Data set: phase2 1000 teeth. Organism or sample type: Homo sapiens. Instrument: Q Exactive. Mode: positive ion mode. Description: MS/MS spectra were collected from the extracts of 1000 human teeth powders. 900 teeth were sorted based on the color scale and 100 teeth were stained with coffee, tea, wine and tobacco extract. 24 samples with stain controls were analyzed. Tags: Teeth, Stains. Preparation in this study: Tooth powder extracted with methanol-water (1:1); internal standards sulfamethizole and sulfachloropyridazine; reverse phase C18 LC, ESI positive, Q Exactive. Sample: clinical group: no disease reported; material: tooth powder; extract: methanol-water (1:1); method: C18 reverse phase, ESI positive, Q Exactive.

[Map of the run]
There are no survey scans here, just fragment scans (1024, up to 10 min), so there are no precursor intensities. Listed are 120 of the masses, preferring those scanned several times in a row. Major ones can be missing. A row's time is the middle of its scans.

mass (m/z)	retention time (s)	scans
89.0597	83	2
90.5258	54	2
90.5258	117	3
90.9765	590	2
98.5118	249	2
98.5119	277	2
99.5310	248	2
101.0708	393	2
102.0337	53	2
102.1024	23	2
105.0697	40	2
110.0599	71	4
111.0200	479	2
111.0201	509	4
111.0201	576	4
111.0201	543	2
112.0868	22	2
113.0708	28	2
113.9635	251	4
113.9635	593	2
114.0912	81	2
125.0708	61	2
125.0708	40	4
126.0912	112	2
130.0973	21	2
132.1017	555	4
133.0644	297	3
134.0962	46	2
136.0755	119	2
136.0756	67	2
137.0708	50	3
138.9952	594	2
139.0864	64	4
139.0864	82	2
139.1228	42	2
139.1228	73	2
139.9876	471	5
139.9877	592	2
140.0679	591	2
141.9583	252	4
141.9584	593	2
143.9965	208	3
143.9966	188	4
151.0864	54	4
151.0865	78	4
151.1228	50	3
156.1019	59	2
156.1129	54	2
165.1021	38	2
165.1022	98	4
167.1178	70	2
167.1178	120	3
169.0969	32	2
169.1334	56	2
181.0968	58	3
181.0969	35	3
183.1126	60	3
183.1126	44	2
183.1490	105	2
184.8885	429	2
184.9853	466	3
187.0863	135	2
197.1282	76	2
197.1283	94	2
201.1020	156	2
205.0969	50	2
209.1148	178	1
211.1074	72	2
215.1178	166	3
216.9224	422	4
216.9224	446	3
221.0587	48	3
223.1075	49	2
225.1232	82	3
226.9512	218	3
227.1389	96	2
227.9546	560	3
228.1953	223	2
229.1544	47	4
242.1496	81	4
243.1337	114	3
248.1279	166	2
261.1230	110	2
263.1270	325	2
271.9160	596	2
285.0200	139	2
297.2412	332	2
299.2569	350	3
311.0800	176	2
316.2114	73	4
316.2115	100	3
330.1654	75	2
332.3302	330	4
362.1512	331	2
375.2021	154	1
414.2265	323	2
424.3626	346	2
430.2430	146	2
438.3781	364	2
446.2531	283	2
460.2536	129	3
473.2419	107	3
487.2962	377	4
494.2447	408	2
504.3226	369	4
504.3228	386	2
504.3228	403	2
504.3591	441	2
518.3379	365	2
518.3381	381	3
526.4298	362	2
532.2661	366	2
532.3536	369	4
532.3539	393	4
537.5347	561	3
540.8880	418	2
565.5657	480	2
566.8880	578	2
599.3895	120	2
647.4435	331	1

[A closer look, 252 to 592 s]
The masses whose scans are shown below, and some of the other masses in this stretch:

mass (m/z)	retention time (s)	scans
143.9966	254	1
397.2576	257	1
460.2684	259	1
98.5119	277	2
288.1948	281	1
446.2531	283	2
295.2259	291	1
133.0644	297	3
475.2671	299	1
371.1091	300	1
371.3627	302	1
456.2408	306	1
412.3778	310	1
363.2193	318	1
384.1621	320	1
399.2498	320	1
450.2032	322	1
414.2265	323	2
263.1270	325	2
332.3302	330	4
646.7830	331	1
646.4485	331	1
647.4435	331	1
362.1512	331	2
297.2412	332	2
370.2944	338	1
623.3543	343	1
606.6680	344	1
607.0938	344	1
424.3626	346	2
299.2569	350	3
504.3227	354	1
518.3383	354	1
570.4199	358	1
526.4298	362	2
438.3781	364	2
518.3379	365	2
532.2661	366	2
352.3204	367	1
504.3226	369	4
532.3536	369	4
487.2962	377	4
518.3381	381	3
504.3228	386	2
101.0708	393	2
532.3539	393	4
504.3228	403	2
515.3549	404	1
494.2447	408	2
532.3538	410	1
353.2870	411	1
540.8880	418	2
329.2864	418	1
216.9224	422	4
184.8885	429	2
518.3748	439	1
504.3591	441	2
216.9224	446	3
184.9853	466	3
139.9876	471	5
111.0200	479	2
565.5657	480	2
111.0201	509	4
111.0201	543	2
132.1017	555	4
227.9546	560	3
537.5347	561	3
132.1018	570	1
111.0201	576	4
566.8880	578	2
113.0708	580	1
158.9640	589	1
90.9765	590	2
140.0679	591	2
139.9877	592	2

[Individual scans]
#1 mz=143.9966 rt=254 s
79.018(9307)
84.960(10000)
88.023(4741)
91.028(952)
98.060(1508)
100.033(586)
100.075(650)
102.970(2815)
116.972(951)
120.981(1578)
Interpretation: Probably not a sample metabolite as such: calcium adduct ion, CaC3H6NO3+. Estimated probability 0.58.

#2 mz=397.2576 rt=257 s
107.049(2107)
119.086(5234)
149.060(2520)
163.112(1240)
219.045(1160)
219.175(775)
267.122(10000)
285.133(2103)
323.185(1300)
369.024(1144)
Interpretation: Tentatively CC(C)(C)c1cc(CCC(=O)OCC(CO)(CO)CO)cc(C(C)(C)C)c1O (C22H36O6, [M+H]+). Estimated probability 0.67.
Candidates for C22H36O6 [M+H]+, with the chance of each:
  CC(C)(C)c1cc(CCC(=O)OCC(CO)(CO)CO)cc(C(C)(C)C)c1O: 0.67
  CC(C)(C)c1cc(CCC(=O)C(O)C(CO)(CO)CO)cc(C(C)(C)C)c1O: 0.03
  something else: 0.30

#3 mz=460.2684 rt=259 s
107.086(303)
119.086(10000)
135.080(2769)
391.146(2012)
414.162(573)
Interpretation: Tentatively N=C(N)c1ccc(OCCCC2CCN(CCCOc3ccc(C(=N)N)cc3)CC2)cc1 (C25H35N5O2, [M+Na]+). A better scan would help confirm this. Estimated probability 0.58.
Candidates for C25H35N5O2 [M+Na]+, with the chance of each:
  N=C(N)c1ccc(OCCCC2CCN(CCCOc3ccc(C(=N)N)cc3)CC2)cc1: 0.58
  something else: 0.42

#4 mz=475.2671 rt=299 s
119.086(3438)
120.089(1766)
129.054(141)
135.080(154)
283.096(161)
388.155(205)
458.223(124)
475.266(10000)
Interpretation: Ion C25H40NaO7+, likely [M+Na]+ of C25H40O7; structure open. This ion alone may not settle the call. Estimated probability 0.77.

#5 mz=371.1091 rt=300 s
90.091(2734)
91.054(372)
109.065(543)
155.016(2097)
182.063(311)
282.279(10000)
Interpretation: Ion formula C16H23N2O4S2+; adduct and structure open. A better scan would help confirm this. Some main peaks are unassigned, so the spectrum may be mixed.

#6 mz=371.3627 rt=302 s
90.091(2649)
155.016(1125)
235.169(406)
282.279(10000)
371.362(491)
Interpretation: Assigned product ions: 282.279 C18H36NO+, 90.091 C4H12NO+. Ion C22H47N2O2+, likely [M]+ of C22H47N2O2; structure open. Estimated probability 0.89.
Candidates for C22H47N2O2 [M]+, with the chance of each:
  CCCCCCCCCCCCCCC(=O)NCCC[N+](C)(C)CCO: 0.24
  CCCCCCCCCCCCCCCC(=O)NCC[N+](C)(C)CCO (in silico): 0.15
  something else: 0.61

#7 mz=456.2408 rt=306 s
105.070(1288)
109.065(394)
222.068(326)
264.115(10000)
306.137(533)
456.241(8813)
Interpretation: By mass alone: 105.070 C8H9+. Tentative formulas, best first: C26H35ClN3O2+ 0.29.

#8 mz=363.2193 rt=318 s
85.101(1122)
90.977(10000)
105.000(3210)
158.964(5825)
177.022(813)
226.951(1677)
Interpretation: Ion formula C18H35O5S+; adduct and structure open. A better scan would help confirm this. Some main peaks are unassigned, so the spectrum may be mixed.

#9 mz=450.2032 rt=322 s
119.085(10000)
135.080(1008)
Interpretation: By mass alone: 119.085 C9H11+. Tentative formulas, best first: C23H33NO6P+ 0.21; C25H28N3O5+ 0.14.

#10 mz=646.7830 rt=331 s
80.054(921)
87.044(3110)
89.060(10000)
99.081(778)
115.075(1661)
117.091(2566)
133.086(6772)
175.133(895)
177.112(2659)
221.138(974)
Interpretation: By mass alone: 117.091 C6H13O2+, 115.075 C6H11O2+, 99.081 C6H11O+, 89.060 C4H9O2+, 87.044 C4H7O2+.

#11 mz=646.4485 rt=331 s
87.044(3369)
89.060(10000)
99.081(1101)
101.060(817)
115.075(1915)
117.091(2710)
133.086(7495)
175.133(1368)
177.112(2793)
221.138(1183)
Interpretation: By mass alone: 117.091 C6H13O2+, 115.075 C6H11O2+, 99.081 C6H11O+, 89.060 C4H9O2+, 87.044 C4H7O2+. Tentative formulas, best first: C34H64NO10+ 0.19.

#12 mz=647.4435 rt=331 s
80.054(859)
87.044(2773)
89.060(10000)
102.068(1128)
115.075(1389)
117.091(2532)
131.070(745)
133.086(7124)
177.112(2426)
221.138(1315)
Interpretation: By mass alone: 133.086 C6H13O3+, 131.070 C6H11O3+, 115.075 C6H11O2+, 89.060 C4H9O2+, 87.044 C4H7O2+.

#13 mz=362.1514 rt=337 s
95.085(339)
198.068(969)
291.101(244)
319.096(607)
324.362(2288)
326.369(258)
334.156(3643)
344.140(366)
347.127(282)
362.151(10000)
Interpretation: Losses from the precursor: H2O to 344.140, CO to 334.156. Ion C20H25ClNO3+, likely [M+H]+ of C20H24ClNO3; structure open. A better scan would help confirm this. Estimated probability 0.70.
Candidates for C20H24ClNO3 [M+H]+, with the chance of each:
  CCc1cc(N2C(=O)C(=O)C(C(C)=O)C2C2CCCCC2)ccc1Cl: 0.11
  something else: 0.89

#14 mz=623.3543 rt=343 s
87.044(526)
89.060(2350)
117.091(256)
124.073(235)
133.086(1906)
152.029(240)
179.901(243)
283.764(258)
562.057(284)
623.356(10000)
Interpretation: Ion formula probably C35H52NaO8+. Estimated probability 0.61.
Candidates for C35H52O8 [M+Na]+, with the chance of each:
  Vilangin, CCCCCCCCCCCC1=C(O)C(=O)C(CC2=C(O)C(=O)C(CCCCCCCCCCC)=C(O)C2=O)=C(O)C1=O: 0.11
  something else: 0.89

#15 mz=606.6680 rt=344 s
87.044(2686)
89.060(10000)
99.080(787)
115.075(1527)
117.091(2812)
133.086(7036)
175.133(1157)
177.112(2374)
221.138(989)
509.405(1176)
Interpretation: By mass alone: 133.086 C6H13O3+, 117.091 C6H13O2+, 115.075 C6H11O2+, 89.060 C4H9O2+, 87.044 C4H7O2+.

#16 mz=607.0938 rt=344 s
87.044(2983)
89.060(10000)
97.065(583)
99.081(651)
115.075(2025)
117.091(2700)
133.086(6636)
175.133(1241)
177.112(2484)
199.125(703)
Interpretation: By mass alone: 115.075 C6H11O2+, 99.081 C6H11O+, 97.065 C6H9O+, 89.060 C4H9O2+, 87.044 C4H7O2+. Tentative formulas, best first: C18H29N2O17P2+ 0.41.

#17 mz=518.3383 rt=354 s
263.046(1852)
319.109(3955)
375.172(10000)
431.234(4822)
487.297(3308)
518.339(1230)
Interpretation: Losses from the precursor: CH5N to 487.297. Tentative formulas, best first: C30H49NO4P+ 0.37.

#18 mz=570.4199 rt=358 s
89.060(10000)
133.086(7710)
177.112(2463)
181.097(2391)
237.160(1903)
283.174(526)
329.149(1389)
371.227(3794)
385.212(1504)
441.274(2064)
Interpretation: Ion C28H60NO10+, likely [M+NH4]+ of C28H56O10; structure open. A better scan would help confirm this. Estimated probability 0.91.

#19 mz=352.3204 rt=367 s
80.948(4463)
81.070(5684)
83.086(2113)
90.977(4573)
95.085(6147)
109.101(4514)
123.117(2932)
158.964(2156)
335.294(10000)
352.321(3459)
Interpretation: Losses from the precursor: NH3 to 335.294. Assigned product ions: 335.294 C22H39O2+, 123.117 C9H15+, 109.101 C8H13+, 95.085 C7H11+, 83.086 C6H11+, 81.070 C6H9+. A weak lead: FA 22:3, C22H38O2, [M+NH4]+. Estimated probability 0.52.

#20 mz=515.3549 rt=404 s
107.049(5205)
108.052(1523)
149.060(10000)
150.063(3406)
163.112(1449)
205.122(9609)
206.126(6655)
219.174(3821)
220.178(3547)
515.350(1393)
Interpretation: Ion C31H48NO5+, likely [M+NH4]+ of C31H44O5; structure open. The selected precursor is its M+1 isotope peak. Estimated probability 0.72.

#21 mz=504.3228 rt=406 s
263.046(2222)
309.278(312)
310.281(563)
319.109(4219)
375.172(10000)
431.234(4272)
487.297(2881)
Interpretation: Losses from the precursor: NH3 to 487.297. Peaks explained: 431.234 C25H36O4P+, 375.172 C21H28O4P+, 319.109 C17H20O4P+. Tentatively CC(C)(C)c1cc2c(c(C(C)(C)C)c1)OP(=O)(O)Oc1c(cc(C(C)(C)C)cc1C(C)(C)C)C2 (C29H43O4P, [M+NH4]+). Estimated probability 0.63.
Candidates for C29H43O4P [M+NH4]+, with the chance of each:
  CC(C)(C)c1cc2c(c(C(C)(C)C)c1)OP(=O)(O)Oc1c(cc(C(C)(C)C)cc1C(C)(C)C)C2: 0.63
  something else: 0.37

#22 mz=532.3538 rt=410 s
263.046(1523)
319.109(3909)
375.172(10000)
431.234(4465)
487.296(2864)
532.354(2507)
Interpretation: Losses from the precursor: C2H7N to 487.296. Ion formula probably C31H48NO6+. The selected precursor is its M+2 isotope peak.

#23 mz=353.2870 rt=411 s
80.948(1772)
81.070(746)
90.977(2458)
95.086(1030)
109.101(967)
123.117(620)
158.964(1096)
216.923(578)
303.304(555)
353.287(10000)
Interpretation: By mass alone: 123.117 C9H15+, 109.101 C8H13+, 95.086 C7H11+, 81.070 C6H9+.

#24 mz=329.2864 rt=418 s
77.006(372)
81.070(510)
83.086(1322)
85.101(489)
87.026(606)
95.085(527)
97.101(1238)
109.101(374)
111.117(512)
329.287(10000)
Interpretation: Ion C20H41OS+, likely [M+H]+ of C20H40OS; structure open. Estimated probability 0.75.

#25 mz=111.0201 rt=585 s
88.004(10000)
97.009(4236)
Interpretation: Ion formula probably C2H8O3P+. A better scan would help confirm this. Some main peaks are unassigned, so the spectrum may be mixed.

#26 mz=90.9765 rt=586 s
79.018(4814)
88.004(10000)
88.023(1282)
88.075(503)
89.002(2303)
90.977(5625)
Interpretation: Unassigned.

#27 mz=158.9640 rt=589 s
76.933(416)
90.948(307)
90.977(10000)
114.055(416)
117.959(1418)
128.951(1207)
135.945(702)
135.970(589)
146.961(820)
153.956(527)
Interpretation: Reads as salt cluster ion. Estimated probability 0.80.

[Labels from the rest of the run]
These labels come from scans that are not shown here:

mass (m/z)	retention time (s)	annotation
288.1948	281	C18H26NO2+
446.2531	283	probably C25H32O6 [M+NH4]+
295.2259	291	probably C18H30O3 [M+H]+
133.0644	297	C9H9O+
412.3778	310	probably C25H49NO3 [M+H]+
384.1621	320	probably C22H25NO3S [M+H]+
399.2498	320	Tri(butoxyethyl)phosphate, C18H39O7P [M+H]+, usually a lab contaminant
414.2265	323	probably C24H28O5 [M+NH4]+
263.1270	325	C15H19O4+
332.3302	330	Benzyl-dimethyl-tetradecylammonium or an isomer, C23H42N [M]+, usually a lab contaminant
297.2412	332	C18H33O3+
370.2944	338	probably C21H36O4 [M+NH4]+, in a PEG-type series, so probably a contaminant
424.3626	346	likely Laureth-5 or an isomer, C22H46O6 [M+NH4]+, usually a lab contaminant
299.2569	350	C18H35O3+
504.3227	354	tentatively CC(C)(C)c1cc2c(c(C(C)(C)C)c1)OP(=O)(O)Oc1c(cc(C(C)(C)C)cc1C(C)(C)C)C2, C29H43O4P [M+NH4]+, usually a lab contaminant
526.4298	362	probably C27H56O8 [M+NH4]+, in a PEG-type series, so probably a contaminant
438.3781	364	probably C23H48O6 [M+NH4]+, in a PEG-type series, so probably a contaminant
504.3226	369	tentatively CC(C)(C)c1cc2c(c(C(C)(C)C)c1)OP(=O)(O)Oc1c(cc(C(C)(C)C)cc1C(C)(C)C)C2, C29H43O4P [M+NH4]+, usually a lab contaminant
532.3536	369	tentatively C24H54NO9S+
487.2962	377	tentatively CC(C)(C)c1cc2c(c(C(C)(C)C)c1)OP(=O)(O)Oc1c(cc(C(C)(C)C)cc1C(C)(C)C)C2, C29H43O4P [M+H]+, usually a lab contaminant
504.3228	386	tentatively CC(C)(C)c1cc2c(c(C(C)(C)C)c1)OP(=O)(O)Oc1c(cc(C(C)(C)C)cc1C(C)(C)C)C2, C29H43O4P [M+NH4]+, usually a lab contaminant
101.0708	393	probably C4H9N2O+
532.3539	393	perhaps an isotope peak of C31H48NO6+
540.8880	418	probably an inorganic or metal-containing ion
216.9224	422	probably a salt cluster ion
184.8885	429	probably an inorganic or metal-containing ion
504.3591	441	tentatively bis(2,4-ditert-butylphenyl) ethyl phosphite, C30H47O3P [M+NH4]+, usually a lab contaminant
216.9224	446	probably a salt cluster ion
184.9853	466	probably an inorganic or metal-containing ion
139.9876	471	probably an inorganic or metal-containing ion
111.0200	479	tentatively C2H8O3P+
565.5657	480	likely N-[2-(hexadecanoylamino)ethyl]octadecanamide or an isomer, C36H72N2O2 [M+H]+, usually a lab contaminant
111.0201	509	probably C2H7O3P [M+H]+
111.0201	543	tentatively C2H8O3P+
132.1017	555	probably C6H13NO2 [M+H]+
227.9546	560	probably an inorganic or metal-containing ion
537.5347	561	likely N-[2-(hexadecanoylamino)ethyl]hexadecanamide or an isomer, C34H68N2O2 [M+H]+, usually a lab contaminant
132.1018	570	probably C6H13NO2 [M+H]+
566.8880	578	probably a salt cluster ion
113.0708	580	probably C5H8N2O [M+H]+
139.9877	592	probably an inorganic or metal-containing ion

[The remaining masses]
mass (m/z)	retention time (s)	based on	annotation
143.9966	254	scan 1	probably a calcium adduct ion
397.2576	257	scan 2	tentatively CC(C)(C)c1cc(CCC(=O)OCC(CO)(CO)CO)cc(C(C)(C)C)c1O, C22H36O6 [M+H]+, usually a lab contaminant
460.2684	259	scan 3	tentatively N=C(N)c1ccc(OCCCC2CCN(CCCOc3ccc(C(=N)N)cc3)CC2)cc1, C25H35N5O2 [M+Na]+
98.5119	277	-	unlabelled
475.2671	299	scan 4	probably C25H40O7 [M+Na]+
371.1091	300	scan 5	probably C16H23N2O4S2+ (the spectrum may be mixed)
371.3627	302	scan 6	probably C22H47N2O2 [M]+
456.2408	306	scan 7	unlabelled
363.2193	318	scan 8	probably C18H35O5S+ (the spectrum may be mixed)
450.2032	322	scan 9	unlabelled
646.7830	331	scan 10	unlabelled
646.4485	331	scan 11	unlabelled
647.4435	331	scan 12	unlabelled
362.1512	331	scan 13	probably C20H24ClNO3 [M+H]+
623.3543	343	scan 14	tentatively C35H52NaO8+
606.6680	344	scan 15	unlabelled
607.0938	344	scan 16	unlabelled
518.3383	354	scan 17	unlabelled
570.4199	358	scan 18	probably C28H56O10 [M+NH4]+
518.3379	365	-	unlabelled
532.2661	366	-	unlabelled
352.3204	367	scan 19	tentatively FA 22:3, C22H38O2 [M+NH4]+
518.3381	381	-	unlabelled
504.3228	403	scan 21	tentatively CC(C)(C)c1cc2c(c(C(C)(C)C)c1)OP(=O)(O)Oc1c(cc(C(C)(C)C)cc1C(C)(C)C)C2, C29H43O4P [M+NH4]+, usually a lab contaminant
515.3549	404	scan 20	perhaps an isotope peak of C31H48NO5+
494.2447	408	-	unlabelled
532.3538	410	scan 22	perhaps an isotope peak of C31H48NO6+
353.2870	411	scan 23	unlabelled
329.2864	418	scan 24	probably C20H40OS [M+H]+
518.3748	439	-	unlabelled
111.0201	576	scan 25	tentatively C2H8O3P+ (the spectrum may be mixed)
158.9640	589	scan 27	probably a salt cluster ion
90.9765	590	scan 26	unlabelled
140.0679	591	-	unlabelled